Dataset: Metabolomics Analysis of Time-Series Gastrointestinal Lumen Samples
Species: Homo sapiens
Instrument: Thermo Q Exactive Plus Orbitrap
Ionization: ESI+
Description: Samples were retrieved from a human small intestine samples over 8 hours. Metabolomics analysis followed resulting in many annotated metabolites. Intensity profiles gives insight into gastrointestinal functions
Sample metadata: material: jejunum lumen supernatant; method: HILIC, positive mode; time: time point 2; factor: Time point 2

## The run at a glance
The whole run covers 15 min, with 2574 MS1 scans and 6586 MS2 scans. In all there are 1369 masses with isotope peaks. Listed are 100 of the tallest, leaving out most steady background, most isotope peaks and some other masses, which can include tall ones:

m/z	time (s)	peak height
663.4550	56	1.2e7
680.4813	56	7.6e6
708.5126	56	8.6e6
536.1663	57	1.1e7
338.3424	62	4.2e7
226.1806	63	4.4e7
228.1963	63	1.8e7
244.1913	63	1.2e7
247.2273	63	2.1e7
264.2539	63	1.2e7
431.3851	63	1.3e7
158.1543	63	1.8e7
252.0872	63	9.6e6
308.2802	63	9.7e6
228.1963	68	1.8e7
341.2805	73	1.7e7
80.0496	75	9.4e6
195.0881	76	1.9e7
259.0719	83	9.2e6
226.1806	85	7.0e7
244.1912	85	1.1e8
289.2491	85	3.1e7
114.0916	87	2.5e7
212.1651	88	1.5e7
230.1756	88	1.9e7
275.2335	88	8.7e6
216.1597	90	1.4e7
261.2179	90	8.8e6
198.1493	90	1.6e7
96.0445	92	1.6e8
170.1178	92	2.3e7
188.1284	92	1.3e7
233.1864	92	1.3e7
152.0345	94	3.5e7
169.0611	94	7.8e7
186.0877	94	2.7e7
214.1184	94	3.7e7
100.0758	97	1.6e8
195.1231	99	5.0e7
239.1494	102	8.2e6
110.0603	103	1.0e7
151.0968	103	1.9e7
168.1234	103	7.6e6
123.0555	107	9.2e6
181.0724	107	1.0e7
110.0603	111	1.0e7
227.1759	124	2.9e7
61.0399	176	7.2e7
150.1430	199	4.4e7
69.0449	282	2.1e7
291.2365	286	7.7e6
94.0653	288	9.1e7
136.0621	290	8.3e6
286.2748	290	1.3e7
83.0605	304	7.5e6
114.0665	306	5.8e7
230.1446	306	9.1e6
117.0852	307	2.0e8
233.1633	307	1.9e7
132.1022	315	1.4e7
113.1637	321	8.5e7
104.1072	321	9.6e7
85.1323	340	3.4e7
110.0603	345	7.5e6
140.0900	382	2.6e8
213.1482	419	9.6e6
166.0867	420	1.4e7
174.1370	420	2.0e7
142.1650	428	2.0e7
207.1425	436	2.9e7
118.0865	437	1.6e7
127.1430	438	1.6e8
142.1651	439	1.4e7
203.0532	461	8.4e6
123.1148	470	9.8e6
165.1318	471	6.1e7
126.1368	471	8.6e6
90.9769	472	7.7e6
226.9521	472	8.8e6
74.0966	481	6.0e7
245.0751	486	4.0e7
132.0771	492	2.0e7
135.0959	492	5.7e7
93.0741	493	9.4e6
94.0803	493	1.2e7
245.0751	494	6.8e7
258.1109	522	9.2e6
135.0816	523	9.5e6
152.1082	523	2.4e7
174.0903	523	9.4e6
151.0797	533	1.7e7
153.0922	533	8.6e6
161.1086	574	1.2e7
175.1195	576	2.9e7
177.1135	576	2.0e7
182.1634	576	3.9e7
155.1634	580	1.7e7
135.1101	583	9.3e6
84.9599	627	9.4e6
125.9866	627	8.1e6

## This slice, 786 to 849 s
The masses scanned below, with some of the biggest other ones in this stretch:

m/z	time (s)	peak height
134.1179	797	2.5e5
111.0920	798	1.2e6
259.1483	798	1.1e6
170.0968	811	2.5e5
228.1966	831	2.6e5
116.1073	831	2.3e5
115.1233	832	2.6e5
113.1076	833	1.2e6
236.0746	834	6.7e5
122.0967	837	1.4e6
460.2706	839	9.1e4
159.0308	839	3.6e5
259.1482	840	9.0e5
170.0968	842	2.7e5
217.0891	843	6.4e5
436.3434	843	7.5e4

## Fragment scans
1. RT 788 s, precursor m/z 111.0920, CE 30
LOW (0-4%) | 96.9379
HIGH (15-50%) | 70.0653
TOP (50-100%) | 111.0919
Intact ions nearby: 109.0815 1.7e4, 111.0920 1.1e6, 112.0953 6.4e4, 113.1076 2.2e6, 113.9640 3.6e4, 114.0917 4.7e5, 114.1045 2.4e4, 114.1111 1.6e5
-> The ion is C6H11N2+. A better scan would help confirm this. (p = 0.97).
Peaks: 70.0653 C4H8N+ (loss of C2H3N) | 111.0919 C6H11N2+ precursor

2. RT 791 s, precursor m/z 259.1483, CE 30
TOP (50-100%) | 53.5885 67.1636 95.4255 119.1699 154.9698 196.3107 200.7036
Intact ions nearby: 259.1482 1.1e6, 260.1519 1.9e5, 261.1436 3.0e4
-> Likely inorganic or metal-containing ion. A better scan would help confirm this. (p = 0.78)

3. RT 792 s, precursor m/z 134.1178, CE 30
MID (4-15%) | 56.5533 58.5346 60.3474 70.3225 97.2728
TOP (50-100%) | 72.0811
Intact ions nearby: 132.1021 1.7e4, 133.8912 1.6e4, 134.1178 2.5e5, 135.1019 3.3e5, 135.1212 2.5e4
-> Likely formula C6H15NO2 ([M+H]+, ion C6H16NO2+). A better scan would help confirm this. (p = 0.84).
Peaks: 72.0811 C4H10N+ (loss of C2H6O2)

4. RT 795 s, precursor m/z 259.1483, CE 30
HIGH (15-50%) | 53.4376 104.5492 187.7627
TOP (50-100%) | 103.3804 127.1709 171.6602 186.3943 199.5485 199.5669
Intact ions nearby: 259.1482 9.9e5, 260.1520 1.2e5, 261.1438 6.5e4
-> Likely inorganic or metal-containing ion. A better scan would help confirm this. (p = 0.78)

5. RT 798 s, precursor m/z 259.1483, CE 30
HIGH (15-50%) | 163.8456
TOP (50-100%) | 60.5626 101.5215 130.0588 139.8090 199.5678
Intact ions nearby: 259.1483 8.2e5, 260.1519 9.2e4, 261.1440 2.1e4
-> Likely inorganic or metal-containing ion. A better scan would help confirm this. (p = 0.78)

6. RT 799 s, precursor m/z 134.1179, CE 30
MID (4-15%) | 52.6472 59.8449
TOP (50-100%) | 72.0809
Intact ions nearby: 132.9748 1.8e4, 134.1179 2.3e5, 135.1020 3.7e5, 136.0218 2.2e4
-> Likely formula C6H15NO2 ([M+H]+, ion C6H16NO2+). A better scan would help confirm this. (p = 0.92).
Peaks: 72.0809 C4H10N+ (loss of C2H6O2)

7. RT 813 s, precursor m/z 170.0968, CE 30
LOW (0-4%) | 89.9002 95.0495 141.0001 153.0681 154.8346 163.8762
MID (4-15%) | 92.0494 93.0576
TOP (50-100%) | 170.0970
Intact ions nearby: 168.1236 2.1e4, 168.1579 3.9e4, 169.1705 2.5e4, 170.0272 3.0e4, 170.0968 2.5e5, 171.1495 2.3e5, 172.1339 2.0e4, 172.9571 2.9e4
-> The ion is C12H12N+. (p = 1.00). Likely class: Benzene and substituted derivatives.
Peaks: 92.0494 C6H6N+ (loss of C6H6) | 93.0576 C6H7N+• | 170.0970 C12H12N+ precursor

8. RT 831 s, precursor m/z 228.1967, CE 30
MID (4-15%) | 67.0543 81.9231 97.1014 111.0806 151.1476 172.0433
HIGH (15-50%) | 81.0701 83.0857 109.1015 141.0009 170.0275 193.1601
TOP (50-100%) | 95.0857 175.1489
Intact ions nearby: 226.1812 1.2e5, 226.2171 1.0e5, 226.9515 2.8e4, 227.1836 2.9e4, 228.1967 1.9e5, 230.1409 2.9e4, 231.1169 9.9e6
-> The ion is C13H26NO2+. (p = 1.00).
Peaks: 67.0543 C5H7+ (loss of C8H19NO2) | 81.0701 C6H9+ (loss of C7H17NO2) | 83.0857 C6H11+ (loss of C7H15NO2) | 95.0857 C7H11+ (loss of C6H15NO2) | 97.1014 C7H13+ (loss of C6H13NO2) | 109.1015 C8H13+ (loss of C5H13NO2) | 111.0806 C7H11O+ (loss of C6H15NO) | 151.1476 C11H19+ (loss of C2H7NO2) | 175.1489 C13H19+ (loss of 2 H2O + NH3) | 193.1601 C13H21O+ (loss of H2O + NH3)

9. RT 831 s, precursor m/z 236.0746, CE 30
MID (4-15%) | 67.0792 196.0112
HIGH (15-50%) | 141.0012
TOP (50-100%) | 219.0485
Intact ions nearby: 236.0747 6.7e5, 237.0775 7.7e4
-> The ion is C12H14NO2S+. (p = 0.92).
Peaks: 141.0012 C6H5O2S+ (loss of C6H9N) | 219.0485 C12H11O2S+ (loss of NH3)

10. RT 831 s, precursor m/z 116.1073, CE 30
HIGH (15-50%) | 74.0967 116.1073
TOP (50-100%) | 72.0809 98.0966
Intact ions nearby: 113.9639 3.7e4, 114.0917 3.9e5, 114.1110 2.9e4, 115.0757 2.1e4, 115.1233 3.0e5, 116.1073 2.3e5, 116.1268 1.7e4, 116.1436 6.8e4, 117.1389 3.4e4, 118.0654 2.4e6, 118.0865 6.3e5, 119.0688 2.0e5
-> The ion is C6H14NO+. (p = 1.00).
Peaks: 72.0809 C4H10N+ (loss of C2H4O) | 74.0967 C4H12N+ (loss of C2H2O) | 98.0966 C6H12N+ (loss of H2O) | 116.1073 C6H14NO+ precursor

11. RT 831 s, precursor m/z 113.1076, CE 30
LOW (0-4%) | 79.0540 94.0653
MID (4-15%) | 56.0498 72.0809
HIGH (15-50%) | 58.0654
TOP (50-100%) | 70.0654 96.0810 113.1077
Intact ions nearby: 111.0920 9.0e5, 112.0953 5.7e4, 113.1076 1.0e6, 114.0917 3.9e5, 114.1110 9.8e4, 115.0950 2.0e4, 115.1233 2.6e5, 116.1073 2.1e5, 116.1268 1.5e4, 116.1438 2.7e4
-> The ion is C6H13N2+. (p = 1.00).
Peaks: 56.0498 C3H6N+ (loss of C3H7N) | 58.0654 C3H8N+ (loss of C3H5N) | 70.0654 C4H8N+ (loss of C2H5N) | 72.0809 C4H10N+ (loss of C2H3N) | 96.0810 C6H10N+ (loss of NH3) | 113.1077 C6H13N2+ precursor

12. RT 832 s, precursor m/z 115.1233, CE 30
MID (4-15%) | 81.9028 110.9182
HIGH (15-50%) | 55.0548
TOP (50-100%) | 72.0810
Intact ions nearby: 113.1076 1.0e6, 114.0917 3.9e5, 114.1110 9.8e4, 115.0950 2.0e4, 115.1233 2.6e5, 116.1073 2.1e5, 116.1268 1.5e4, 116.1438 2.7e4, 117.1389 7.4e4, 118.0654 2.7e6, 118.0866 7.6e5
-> The ion is C6H15N2+. (p = 0.99).
Peaks: 55.0548 C4H7+ (loss of C2H8N2) | 72.0810 C4H10N+ (loss of C2H5N)

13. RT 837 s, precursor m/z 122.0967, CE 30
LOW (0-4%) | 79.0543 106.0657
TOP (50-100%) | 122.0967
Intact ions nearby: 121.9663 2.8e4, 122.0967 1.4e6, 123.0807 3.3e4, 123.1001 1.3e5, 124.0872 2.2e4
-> Likely formula C8H11N ([M+H]+, ion C8H12N+). A better scan would help confirm this. (p = 0.90).
Possible structures for C8H11N [M+H]+ (probability): 2,4,6-Trimethylpyridine, Cc1cc(C)nc(C)c1 33% | 2,5-Xylidine, Cc1ccc(C)c(N)c1 7% | 2,4-Dimethylaniline, Cc1ccc(N)c(C)c1 6% | not listed 54%
Peaks: 79.0543 C6H7+ (loss of C2H5N) | 106.0657 C7H8N+ (loss of CH4) | 122.0967 C8H12N+ precursor

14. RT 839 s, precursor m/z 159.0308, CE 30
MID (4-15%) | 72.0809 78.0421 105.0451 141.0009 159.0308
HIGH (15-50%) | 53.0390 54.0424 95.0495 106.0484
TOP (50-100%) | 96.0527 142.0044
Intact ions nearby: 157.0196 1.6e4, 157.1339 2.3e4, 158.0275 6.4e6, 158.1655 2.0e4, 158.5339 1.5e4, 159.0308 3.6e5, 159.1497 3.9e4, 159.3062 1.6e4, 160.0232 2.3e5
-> Neutral losses: NH3 to 142.0044. Fragments with one fitting formula: 95.0495 C6H7O+, 53.0390 C4H5+. No formula scored well. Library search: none.

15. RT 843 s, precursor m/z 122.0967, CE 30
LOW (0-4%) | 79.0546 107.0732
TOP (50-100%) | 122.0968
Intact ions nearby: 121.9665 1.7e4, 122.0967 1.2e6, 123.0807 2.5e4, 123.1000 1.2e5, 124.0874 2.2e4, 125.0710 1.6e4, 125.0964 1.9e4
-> Likely formula C8H11N ([M+H]+, ion C8H12N+). (p = 0.82). Likely class: Pyridines and derivatives. A better scan would help confirm this.
Possible structures for C8H11N [M+H]+ (probability): 2,4,6-Trimethylpyridine, Cc1cc(C)nc(C)c1 37% | 2,6-Xylidine, Cc1cccc(C)c1N 6% | not listed 57%
Peaks: 79.0546 C6H7+ (loss of C2H5N) | 107.0732 C7H9N+• | 122.0968 C8H12N+ precursor

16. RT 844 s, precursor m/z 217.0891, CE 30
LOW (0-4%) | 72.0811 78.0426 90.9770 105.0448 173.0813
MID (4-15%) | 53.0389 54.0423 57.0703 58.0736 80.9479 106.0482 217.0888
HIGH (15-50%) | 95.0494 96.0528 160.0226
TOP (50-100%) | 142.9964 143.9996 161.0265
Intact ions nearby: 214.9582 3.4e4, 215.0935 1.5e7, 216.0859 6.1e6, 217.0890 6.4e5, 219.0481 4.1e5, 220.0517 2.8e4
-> Neutral losses: C4H8 to 161.0265. Fragments with one fitting formula: 95.0494 C6H7O+, 57.0703 C4H9+, 53.0389 C4H5+. No formula scored well. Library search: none.

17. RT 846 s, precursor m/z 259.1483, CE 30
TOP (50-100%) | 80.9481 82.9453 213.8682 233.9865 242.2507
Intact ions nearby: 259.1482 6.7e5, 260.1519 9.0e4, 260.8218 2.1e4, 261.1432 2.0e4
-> Likely inorganic or metal-containing ion. A better scan would help confirm this. (p = 0.78)

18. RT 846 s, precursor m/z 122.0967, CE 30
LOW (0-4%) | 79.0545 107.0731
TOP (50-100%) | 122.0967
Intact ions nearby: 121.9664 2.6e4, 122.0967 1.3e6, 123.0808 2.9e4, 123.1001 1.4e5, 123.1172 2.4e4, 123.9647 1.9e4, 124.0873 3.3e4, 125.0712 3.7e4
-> Likely formula C8H11N ([M+H]+, ion C8H12N+). A better scan would help confirm this. (p = 0.71).
Possible structures for C8H11N [M+H]+ (probability): 2,4,6-Trimethylpyridine, Cc1cc(C)nc(C)c1 24% | 2,4-Dimethylaniline, Cc1ccc(N)c(C)c1 4% | not listed 72%
Peaks: 79.0545 C6H7+ (loss of C2H5N) | 107.0731 C7H9N+• | 122.0967 C8H12N+ precursor

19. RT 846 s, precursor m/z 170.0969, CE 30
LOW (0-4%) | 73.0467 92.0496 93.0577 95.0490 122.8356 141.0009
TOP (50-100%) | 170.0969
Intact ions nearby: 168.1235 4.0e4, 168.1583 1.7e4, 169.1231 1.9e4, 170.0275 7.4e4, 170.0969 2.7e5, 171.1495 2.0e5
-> The ion is C12H12N+.

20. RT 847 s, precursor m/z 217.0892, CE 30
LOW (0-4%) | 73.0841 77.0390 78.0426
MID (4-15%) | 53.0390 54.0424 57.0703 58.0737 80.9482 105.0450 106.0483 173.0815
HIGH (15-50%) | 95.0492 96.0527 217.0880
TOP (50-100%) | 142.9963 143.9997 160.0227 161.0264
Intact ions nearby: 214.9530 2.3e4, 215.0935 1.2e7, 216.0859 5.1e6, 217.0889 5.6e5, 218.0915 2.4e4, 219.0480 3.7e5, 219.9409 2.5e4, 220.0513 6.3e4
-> Likely magnesium adduct ion: MgC4H16N3O4Na+. (p = 0.55)

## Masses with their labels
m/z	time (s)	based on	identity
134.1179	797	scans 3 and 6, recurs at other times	probably C6H15NO2 [M+H]+ (perhaps background, or a peak's tail)
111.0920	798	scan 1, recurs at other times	probably C6H11N2+ (perhaps background, or a peak's tail)
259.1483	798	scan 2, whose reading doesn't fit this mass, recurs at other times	unassigned (perhaps background, or a peak's tail)
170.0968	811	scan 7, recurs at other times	C12H12N+ (perhaps background, or a peak's tail)
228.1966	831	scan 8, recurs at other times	C13H26NO2+ (perhaps background, or a peak's tail)
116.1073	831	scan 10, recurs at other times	C6H14NO+ (perhaps background, or a peak's tail)
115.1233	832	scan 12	C6H15N2+
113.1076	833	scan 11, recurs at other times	C6H13N2+ (perhaps background, or a peak's tail)
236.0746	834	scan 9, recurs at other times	C12H14NO2S+ (perhaps background, or a peak's tail)
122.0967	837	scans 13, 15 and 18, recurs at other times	probably C8H11N [M+H]+ (perhaps background, or a peak's tail)
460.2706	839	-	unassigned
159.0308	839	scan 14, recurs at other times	unassigned (perhaps background, or a peak's tail)
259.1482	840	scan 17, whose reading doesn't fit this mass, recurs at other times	unassigned (perhaps background, or a peak's tail)
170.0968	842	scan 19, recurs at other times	probably C12H12N+ (perhaps background, or a peak's tail)
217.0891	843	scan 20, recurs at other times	probably a magnesium adduct ion (perhaps background, or a peak's tail)
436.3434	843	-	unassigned